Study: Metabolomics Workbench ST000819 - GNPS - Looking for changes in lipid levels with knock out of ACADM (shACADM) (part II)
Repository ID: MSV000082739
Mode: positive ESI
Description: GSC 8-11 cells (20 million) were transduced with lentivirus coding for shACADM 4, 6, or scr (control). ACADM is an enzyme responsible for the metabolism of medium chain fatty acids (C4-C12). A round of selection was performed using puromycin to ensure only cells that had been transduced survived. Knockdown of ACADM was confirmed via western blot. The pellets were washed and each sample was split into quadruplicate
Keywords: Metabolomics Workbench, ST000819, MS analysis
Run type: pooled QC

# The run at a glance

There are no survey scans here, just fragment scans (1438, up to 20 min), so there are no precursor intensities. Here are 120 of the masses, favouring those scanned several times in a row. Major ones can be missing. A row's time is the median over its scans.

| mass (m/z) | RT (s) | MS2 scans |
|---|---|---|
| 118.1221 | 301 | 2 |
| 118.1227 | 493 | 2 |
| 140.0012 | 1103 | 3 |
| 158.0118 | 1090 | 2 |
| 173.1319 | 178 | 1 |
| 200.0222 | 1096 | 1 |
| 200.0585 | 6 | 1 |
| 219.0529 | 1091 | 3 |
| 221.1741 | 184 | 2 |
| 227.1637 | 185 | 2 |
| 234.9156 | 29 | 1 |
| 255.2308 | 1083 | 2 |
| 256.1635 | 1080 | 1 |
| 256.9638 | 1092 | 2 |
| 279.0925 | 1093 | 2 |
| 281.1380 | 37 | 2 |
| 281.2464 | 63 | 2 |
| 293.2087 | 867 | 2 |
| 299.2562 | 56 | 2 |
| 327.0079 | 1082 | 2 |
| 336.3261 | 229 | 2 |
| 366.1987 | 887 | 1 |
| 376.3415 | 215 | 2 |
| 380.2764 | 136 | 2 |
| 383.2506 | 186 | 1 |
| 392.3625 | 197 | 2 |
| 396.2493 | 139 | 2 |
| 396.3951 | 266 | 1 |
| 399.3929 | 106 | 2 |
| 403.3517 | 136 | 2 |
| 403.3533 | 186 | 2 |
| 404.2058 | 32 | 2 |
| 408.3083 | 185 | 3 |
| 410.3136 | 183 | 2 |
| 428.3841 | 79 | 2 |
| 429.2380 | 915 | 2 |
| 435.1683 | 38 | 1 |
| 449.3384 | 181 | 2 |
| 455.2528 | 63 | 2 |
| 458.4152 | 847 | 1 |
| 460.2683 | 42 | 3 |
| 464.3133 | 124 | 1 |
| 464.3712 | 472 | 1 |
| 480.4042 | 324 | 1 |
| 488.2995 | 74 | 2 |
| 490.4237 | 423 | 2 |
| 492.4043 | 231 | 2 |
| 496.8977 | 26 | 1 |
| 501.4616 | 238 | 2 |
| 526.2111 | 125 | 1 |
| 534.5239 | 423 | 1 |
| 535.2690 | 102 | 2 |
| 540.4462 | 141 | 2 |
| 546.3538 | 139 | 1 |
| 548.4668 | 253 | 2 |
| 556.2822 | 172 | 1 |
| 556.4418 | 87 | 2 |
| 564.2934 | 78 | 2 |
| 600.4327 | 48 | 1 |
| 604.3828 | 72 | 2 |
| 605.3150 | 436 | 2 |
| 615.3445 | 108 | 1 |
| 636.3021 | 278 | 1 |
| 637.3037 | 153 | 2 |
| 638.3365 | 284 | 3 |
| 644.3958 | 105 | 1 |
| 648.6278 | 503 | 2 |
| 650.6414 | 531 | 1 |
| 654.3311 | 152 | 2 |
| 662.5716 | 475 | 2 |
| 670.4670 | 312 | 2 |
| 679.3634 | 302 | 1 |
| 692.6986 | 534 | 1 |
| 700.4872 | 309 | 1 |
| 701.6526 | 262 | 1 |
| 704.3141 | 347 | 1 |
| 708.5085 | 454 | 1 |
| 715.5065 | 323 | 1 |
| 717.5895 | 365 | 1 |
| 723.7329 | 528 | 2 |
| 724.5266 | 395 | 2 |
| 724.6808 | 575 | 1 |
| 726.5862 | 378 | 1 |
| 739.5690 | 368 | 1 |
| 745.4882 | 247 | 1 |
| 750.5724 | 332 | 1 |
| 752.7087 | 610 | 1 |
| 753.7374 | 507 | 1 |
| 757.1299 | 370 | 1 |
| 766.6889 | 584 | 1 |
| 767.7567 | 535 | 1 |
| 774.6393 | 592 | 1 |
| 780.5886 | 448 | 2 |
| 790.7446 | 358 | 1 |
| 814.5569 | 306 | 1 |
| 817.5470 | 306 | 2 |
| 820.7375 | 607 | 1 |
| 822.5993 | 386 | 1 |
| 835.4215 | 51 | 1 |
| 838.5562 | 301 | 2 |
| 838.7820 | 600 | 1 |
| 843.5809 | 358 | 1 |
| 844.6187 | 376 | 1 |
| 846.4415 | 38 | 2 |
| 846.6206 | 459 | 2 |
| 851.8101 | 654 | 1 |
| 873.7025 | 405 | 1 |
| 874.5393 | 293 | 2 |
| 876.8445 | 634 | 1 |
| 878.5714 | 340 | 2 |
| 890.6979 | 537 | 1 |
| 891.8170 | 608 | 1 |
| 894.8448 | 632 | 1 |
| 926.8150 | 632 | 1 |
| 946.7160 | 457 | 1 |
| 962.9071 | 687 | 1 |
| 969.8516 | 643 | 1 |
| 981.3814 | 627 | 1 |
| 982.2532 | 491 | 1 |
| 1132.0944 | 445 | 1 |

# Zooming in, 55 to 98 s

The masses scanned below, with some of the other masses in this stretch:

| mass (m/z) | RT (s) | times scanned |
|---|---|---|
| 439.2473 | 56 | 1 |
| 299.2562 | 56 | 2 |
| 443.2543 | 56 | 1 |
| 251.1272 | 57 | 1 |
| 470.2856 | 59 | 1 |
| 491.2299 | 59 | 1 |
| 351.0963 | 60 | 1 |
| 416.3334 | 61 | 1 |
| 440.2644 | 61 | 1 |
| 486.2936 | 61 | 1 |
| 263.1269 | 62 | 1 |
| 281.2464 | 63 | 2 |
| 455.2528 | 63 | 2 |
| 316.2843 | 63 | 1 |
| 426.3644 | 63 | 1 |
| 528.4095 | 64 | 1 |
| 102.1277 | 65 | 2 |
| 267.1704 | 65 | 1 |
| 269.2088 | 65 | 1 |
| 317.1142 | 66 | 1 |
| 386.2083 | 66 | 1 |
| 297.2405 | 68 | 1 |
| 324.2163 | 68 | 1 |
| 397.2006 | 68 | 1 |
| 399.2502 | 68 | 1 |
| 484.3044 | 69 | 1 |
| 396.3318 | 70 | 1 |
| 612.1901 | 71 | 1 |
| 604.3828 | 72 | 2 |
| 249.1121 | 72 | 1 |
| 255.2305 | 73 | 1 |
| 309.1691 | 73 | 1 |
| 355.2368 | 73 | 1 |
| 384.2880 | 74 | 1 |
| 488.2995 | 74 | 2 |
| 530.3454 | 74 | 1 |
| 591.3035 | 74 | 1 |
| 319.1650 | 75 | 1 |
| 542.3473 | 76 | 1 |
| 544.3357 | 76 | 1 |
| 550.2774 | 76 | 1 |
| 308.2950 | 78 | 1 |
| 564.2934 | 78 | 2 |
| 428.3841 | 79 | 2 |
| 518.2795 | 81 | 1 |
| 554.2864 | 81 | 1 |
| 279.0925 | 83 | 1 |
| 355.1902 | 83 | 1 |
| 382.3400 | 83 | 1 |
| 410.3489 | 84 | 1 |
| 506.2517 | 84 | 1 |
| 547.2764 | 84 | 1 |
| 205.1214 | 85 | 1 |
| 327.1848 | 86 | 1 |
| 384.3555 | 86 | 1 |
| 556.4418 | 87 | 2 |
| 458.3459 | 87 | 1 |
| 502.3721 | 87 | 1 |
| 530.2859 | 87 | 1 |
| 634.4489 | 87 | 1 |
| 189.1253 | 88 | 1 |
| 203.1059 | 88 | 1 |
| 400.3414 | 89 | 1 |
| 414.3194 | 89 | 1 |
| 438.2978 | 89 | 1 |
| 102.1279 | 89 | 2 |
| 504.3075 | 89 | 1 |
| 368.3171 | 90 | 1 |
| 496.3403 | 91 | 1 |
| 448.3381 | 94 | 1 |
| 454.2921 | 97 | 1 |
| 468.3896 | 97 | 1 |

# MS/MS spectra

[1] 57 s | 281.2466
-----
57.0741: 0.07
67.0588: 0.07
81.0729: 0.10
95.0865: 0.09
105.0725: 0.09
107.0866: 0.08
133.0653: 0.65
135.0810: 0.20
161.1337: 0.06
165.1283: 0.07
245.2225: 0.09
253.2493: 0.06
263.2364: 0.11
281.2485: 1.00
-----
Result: Ion formula C18H33O2+; adduct and structure open.

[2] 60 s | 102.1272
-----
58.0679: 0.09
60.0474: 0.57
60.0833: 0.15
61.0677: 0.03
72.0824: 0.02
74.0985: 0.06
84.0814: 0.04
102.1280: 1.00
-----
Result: Best ion formula, uncertain: C6H16N+.

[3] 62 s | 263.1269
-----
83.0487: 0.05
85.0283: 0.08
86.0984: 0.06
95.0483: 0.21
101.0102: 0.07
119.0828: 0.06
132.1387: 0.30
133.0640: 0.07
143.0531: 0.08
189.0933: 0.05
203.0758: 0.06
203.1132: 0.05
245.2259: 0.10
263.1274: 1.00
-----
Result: Best ion formula, uncertain: C15H19O4+. This spectrum alone may not be enough to confirm it.

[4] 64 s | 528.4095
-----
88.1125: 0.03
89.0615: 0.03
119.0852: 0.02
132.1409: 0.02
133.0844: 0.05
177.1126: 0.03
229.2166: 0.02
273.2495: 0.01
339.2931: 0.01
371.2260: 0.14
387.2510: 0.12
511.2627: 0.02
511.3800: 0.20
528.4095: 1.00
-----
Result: Best ion formula, uncertain: C26H58NO9+. This scan alone may not settle the call.

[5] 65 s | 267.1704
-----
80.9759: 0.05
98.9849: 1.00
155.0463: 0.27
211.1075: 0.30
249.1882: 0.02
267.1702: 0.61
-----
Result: Candidate ion formulas, none certain: C12H28O4P+ 0.19. Neutral losses: C4H8 to 211.1075.

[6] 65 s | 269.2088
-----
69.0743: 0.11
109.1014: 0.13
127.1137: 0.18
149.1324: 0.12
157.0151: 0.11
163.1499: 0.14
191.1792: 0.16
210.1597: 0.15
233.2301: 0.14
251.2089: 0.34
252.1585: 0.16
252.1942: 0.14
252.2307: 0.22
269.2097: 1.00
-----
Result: Best ion formula, uncertain: C16H29O3+. This scan alone may not settle the call.

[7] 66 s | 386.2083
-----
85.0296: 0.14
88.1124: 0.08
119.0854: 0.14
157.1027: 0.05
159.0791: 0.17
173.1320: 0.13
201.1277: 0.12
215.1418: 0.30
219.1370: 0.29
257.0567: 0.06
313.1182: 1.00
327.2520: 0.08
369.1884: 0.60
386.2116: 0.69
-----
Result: Low-mass fragments fit 173.1320 C13H17+, 119.0854 C9H11+, 88.1124 C5H14N+.

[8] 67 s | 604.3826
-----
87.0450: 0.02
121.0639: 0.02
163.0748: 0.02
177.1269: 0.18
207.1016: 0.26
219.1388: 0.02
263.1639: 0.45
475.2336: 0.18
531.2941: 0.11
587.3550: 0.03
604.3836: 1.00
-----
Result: Likely Cc1cc(CCC(=O)OCCOCCOCCOC(=O)CCc2cc(C)c(O)c(C(C)(C)C)c2)cc(C(C)(C)C)c1O (C34H50O8, [M+NH4]+).
Assigned peaks: m/z 604.3836 precursor | m/z 587.3550 C34H51O8+ loss of NH3 | m/z 531.2941 C30H43O8+ loss of C4H11N | m/z 475.2336 C26H35O8+ | m/z 263.1639 C16H23O3+ | m/z 219.1388 C14H19O2+ | m/z 207.1016 C12H15O3+ | m/z 177.1269 C12H17O+ | m/z 163.0748 C10H11O2+
Chance of each structure for C34H50O8 [M+NH4]+: Cc1cc(CCC(=O)OCCOCCOCCOC(=O)CCc2cc(C)c(O)c(C(C)(C)C)c2)cc(C(C)(C)C)c1O (0.81) | Cc1cc(O)c(C(C)(C)C)cc1CCC(=O)OCCOCCOCCOC(=O)CCc1cc(C(C)(C)C)c(O)cc1C (0.05) | something else (0.14)

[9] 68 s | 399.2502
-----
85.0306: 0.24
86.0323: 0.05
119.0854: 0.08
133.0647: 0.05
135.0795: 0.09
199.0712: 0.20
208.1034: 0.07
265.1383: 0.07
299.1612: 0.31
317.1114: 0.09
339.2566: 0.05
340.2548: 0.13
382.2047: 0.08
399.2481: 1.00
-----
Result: Best ion formula, uncertain: C18H40O7P+. This scan alone may not settle the call.

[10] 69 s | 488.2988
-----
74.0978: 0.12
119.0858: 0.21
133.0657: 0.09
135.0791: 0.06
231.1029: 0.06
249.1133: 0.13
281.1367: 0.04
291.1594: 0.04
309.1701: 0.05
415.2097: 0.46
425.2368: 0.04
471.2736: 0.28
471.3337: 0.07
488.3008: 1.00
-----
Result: Best ion formula, uncertain: C28H42NO6+.
Assigned peaks: m/z 488.3008 precursor | m/z 471.2736 C28H39O6+ loss of NH3 | m/z 415.2097 C24H31O6+ loss of C4H11N | m/z 309.1701 C17H25O5+ | m/z 291.1594 C17H23O4+ | m/z 249.1133 C14H17O4+ | m/z 231.1029 C14H15O3+ | m/z 133.0657 C9H9O+ | m/z 119.0858 C9H11+

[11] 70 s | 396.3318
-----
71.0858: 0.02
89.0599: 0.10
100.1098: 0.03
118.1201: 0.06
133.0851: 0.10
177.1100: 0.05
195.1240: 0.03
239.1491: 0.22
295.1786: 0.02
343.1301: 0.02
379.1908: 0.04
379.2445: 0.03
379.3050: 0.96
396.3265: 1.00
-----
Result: Neutral losses: NH3 to 379.3050. Low-mass fragments fit 89.0599 C4H9O2+.

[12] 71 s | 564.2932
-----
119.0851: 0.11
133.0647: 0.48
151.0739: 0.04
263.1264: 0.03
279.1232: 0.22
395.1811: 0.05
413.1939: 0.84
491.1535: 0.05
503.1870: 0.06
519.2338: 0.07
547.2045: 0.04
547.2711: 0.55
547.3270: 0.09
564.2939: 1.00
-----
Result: Likely formula C33H38O7 ([M+NH4]+, ion C33H42NO7+).
Assigned peaks: m/z 564.2939 precursor | m/z 547.2711 C33H39O7+ loss of NH3 | m/z 413.1939 C24H29O6+ | m/z 279.1232 C15H19O5+ | m/z 133.0647 C9H9O+ | m/z 119.0851 C9H11+

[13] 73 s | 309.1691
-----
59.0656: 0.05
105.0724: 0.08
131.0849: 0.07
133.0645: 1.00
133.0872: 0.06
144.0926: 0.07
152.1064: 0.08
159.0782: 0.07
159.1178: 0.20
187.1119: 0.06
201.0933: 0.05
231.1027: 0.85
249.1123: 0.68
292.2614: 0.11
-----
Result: Likely formula C17H24O5 ([M+H]+, ion C17H25O5+).
Assigned peaks: m/z 249.1123 C14H17O4+ loss of C3H8O | m/z 231.1027 C14H15O3+ | m/z 187.1119 C13H15O+ | m/z 159.1178 C12H15+ | m/z 133.0645 C9H9O+ | m/z 131.0849 C10H11+

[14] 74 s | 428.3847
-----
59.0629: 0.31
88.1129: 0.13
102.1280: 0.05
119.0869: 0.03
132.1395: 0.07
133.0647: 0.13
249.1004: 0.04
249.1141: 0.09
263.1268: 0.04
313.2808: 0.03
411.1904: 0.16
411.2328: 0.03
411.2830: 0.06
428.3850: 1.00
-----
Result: Low-mass fragments fit 102.1280 C6H16N+, 88.1129 C5H14N+.

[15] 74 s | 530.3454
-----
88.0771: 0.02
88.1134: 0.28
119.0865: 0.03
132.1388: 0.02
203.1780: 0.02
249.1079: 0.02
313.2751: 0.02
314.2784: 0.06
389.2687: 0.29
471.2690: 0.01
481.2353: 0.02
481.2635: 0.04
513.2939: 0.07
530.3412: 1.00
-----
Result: Low-mass fragments fit 132.1388 C7H18NO+, 119.0865 C9H11+.

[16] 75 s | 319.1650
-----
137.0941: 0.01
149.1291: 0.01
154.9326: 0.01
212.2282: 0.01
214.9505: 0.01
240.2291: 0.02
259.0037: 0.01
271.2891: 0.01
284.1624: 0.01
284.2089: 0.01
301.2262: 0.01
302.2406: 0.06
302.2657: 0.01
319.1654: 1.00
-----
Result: Best ion formula, uncertain: C20H24NaO2+. This ion alone may not settle the call.

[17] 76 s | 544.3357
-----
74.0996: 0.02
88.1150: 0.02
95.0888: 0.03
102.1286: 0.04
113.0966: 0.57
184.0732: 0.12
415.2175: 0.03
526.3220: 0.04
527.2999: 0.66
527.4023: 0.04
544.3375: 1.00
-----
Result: Best ion formula, uncertain: C28H51NO7P+. This scan alone may not settle the call.
Assigned peaks: m/z 544.3375 precursor | m/z 184.0732 C5H15NO4P+ | m/z 113.0966 C7H13O+ | m/z 102.1286 C6H16N+

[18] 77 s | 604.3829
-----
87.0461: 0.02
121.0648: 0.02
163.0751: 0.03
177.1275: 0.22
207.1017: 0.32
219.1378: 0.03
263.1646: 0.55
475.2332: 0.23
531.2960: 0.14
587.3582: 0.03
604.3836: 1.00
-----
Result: Likely Cc1cc(CCC(=O)OCCOCCOCCOC(=O)CCc2cc(C)c(O)c(C(C)(C)C)c2)cc(C(C)(C)C)c1O (C34H50O8, [M+NH4]+). Likely class: Benzene and substituted derivatives.
Assigned peaks: m/z 604.3836 precursor | m/z 587.3582 C34H51O8+ loss of NH3 | m/z 531.2960 C30H43O8+ loss of C4H11N | m/z 475.2332 C26H35O8+ | m/z 263.1646 C16H23O3+ | m/z 219.1378 C14H19O2+ | m/z 207.1017 C12H15O3+ | m/z 177.1275 C12H17O+ | m/z 163.0751 C10H11O2+
Chance of each structure for C34H50O8 [M+NH4]+: Cc1cc(CCC(=O)OCCOCCOCCOC(=O)CCc2cc(C)c(O)c(C(C)(C)C)c2)cc(C(C)(C)C)c1O (0.81) | Cc1cc(O)c(C(C)(C)C)cc1CCC(=O)OCCOCCOCCOC(=O)CCc1cc(C(C)(C)C)c(O)cc1C (0.05) | something else (0.14)

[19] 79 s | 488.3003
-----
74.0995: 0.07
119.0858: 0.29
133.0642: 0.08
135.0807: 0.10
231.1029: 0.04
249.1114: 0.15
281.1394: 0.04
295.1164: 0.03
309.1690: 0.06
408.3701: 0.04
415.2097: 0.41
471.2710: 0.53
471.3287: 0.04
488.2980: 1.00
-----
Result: Best ion formula, uncertain: C28H42NO6+.
Assigned peaks: m/z 488.2980 precursor | m/z 415.2097 C24H31O6+ loss of C4H11N | m/z 309.1690 C17H25O5+ | m/z 295.1164 C15H19O6+ | m/z 281.1394 C15H21O5+ | m/z 249.1114 C14H17O4+ | m/z 231.1029 C14H15O3+ | m/z 135.0807 C9H11O+ | m/z 133.0642 C9H9O+ | m/z 119.0858 C9H11+

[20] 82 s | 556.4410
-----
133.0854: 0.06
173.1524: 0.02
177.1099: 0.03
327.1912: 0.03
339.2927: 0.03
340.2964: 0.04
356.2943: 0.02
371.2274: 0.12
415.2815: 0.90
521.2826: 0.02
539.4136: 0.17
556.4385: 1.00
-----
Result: Best ion formula, uncertain: C28H62NO9+. This scan alone may not settle the call.

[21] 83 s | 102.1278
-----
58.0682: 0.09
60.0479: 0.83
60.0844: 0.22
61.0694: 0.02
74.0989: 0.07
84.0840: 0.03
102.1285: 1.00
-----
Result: Best ion formula, uncertain: C6H16N+.

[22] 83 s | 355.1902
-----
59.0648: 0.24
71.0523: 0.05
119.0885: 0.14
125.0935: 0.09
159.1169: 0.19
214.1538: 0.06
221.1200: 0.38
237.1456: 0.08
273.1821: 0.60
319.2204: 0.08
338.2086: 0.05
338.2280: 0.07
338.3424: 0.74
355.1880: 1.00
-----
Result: Low-mass fragments fit 159.1169 C12H15+.

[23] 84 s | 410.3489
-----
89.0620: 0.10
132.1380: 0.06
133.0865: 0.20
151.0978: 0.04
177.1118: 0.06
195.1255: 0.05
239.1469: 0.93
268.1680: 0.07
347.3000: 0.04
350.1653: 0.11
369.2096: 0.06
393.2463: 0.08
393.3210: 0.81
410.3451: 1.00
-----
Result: Low-mass fragments fit 133.0865 C6H13O3+, 132.1380 C7H18NO+.

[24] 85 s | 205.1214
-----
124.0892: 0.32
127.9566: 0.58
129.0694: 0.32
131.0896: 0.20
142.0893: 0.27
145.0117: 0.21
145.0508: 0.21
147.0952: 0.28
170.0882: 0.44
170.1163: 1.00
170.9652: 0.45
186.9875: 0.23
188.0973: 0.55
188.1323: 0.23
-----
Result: Best ion formula, uncertain: C13H17O2+. This spectrum alone may not be enough to confirm it. Some main peaks are unassigned, so the spectrum may be mixed.

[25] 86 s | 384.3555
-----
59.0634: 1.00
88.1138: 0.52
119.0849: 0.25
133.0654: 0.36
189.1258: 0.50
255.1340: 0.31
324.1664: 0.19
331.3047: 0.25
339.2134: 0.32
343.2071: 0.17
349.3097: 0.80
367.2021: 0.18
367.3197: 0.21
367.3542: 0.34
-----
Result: Low-mass fragments fit 119.0849 C9H11+.

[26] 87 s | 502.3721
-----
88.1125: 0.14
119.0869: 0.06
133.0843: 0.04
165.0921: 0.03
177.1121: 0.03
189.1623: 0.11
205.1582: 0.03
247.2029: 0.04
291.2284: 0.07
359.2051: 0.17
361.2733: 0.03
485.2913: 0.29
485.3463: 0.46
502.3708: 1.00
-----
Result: Ion formula C27H52NO7+; adduct and structure open. This scan alone may not settle the call.
Assigned peaks: m/z 502.3708 precursor | m/z 485.3463 C27H49O7+ loss of NH3 | m/z 359.2051 C18H31O7+ | m/z 205.1582 C14H21O+ | m/z 165.0921 C10H13O2+

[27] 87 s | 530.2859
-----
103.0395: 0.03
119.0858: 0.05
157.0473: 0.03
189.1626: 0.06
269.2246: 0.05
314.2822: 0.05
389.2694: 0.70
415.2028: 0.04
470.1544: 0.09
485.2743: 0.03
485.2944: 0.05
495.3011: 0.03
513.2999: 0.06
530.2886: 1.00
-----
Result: Neutral losses: C2H8NO4P to 389.2694. Low-mass fragments fit 119.0858 C9H11+.

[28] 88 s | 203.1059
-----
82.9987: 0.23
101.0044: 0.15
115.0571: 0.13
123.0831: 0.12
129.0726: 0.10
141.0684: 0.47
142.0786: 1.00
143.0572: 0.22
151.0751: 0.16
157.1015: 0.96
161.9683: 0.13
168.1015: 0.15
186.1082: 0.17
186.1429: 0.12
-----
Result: Best ion formula, uncertain: C13H15O2+. This spectrum alone may not be enough to confirm it.
Assigned peaks: m/z 157.1015 C12H13+ loss of CH2O2 | m/z 151.0751 C9H11O2+ loss of C4H4 | m/z 142.0786 C11H10+•

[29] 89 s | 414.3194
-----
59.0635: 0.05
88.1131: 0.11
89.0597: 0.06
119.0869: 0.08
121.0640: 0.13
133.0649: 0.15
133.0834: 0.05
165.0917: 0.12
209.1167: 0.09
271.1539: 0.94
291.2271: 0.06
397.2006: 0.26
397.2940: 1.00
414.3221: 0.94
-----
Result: Tentatively CCCCCCC(C)(C)c1ccc(OCCOCCOCCOCCO)cc1 or a related isomer (C23H40O5, [M+NH4]+).
Assigned peaks: m/z 414.3221 precursor | m/z 397.2940 C23H41O5+ loss of NH3 | m/z 271.1539 C14H23O5+ | m/z 209.1167 C12H17O3+ | m/z 165.0917 C10H13O2+ | m/z 133.0649 C9H9O+ | m/z 121.0640 C8H9O+
Chance of each structure for C23H40O5 [M+NH4]+: CCCCCCC(C)(C)c1ccc(OCCOCCOCCOCCO)cc1 (0.43) | nonoxynol 4, CCCCCCCCCc1ccc(OCCOCCOCCOCCO)cc1 (0.14) | CCCCCC(C)(CC)c1ccc(OCCOCCOCCOCCO)cc1 (0.03) | something else (0.40)

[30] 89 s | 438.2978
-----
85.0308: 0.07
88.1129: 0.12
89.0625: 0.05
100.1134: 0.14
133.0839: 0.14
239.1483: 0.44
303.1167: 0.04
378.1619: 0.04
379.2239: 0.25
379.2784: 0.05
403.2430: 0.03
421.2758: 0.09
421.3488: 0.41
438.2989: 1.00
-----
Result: Ion formula C23H45KNO4+; adduct and structure open. This ion alone may not settle the call.

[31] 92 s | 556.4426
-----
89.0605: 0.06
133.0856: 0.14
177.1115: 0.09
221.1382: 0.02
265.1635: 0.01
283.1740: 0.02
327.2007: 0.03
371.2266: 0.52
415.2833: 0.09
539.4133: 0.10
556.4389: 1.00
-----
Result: Likely Octaethylene glycol monododecyl ether, CCCCCCCCCCCCOCCOCCOCCOCCOCCOCCOCCOCCO or a close isomer (C28H58O9, [M+NH4]+).
Assigned peaks: m/z 556.4389 precursor | m/z 539.4133 C28H59O9+ loss of NH3 | m/z 371.2266 C16H35O9+ | m/z 327.2007 C14H31O8+ | m/z 221.1382 C10H21O5+ | m/z 177.1115 C8H17O4+ | m/z 133.0856 C6H13O3+ | m/z 89.0605 C4H9O2+

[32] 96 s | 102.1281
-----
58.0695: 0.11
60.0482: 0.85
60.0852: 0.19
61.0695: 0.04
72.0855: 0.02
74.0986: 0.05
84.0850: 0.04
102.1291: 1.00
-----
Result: Best ion formula, uncertain: C6H16N+.

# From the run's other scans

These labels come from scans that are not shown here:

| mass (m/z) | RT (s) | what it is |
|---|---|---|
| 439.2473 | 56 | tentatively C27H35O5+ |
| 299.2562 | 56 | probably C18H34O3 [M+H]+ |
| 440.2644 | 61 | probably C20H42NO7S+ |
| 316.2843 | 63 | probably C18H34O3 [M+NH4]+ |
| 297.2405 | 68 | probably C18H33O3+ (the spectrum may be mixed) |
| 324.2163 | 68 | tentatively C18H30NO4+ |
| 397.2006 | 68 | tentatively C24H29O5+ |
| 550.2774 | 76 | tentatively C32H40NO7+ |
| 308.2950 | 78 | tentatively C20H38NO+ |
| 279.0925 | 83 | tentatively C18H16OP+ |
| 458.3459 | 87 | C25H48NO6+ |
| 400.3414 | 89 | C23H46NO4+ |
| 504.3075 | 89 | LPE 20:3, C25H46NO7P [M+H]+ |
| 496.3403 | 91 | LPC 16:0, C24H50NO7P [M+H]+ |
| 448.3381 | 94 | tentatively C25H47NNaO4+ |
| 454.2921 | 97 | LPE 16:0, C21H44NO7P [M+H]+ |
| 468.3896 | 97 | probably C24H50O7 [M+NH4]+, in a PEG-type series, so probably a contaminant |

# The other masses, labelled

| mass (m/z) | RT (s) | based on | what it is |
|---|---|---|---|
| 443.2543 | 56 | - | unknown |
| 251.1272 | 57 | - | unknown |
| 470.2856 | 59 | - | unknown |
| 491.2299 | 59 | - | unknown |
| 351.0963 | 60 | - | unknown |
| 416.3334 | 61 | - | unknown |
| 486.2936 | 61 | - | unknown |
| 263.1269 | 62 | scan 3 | tentatively C15H19O4+ |
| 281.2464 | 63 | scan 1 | probably C18H33O2+ |
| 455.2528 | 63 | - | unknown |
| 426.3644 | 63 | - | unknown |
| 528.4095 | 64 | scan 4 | tentatively C26H58NO9+ |
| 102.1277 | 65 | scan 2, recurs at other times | tentatively C6H16N+ (perhaps background, or a peak's tail) |
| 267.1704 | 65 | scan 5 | unknown |
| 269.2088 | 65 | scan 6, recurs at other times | tentatively C16H29O3+ (perhaps background, or a peak's tail) |
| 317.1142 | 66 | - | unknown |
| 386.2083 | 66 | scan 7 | unknown |
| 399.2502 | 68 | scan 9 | tentatively C18H40O7P+ |
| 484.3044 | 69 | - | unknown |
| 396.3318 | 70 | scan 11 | unknown |
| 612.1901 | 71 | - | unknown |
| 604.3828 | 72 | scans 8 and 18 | likely Cc1cc(CCC(=O)OCCOCCOCCOC(=O)CCc2cc(C)c(O)c(C(C)(C)C)c2)cc(C(C)(C)C)c1O, C34H50O8 [M+NH4]+, usually a lab contaminant |
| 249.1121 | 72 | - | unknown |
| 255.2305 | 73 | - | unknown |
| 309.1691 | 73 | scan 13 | probably C17H24O5 [M+H]+ |
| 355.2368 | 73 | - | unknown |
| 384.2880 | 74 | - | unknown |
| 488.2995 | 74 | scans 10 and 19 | tentatively C28H42NO6+ |
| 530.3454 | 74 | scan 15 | unknown |
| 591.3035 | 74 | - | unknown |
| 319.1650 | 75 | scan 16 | tentatively C20H24NaO2+ |
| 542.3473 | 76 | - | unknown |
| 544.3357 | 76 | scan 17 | tentatively C28H51NO7P+ |
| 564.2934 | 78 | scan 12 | probably C33H38O7 [M+NH4]+ |
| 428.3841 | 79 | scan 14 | unknown |
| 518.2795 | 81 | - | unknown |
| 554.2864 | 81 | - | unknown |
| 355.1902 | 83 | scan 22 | unknown |
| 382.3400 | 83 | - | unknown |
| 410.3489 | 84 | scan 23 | unknown |
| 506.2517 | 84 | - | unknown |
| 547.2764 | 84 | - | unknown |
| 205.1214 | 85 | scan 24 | tentatively C13H17O2+ (the spectrum may be mixed) |
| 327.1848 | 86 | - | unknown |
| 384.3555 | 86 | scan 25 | unknown |
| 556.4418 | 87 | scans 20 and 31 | likely Octaethylene glycol monododecyl ether or an isomer, C28H58O9 [M+NH4]+, usually a lab contaminant |
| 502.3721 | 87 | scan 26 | probably C27H52NO7+ |
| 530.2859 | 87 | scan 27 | unknown |
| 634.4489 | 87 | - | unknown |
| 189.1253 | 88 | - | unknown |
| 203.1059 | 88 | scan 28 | tentatively C13H15O2+ |
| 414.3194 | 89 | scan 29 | tentatively CCCCCCC(C)(C)c1ccc(OCCOCCOCCOCCO)cc1 or an isomer, C23H40O5 [M+NH4]+, usually a lab contaminant |
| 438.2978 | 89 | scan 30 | probably C23H45KNO4+ |
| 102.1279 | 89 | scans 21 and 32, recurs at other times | tentatively C6H16N+ (perhaps background, or a peak's tail) |
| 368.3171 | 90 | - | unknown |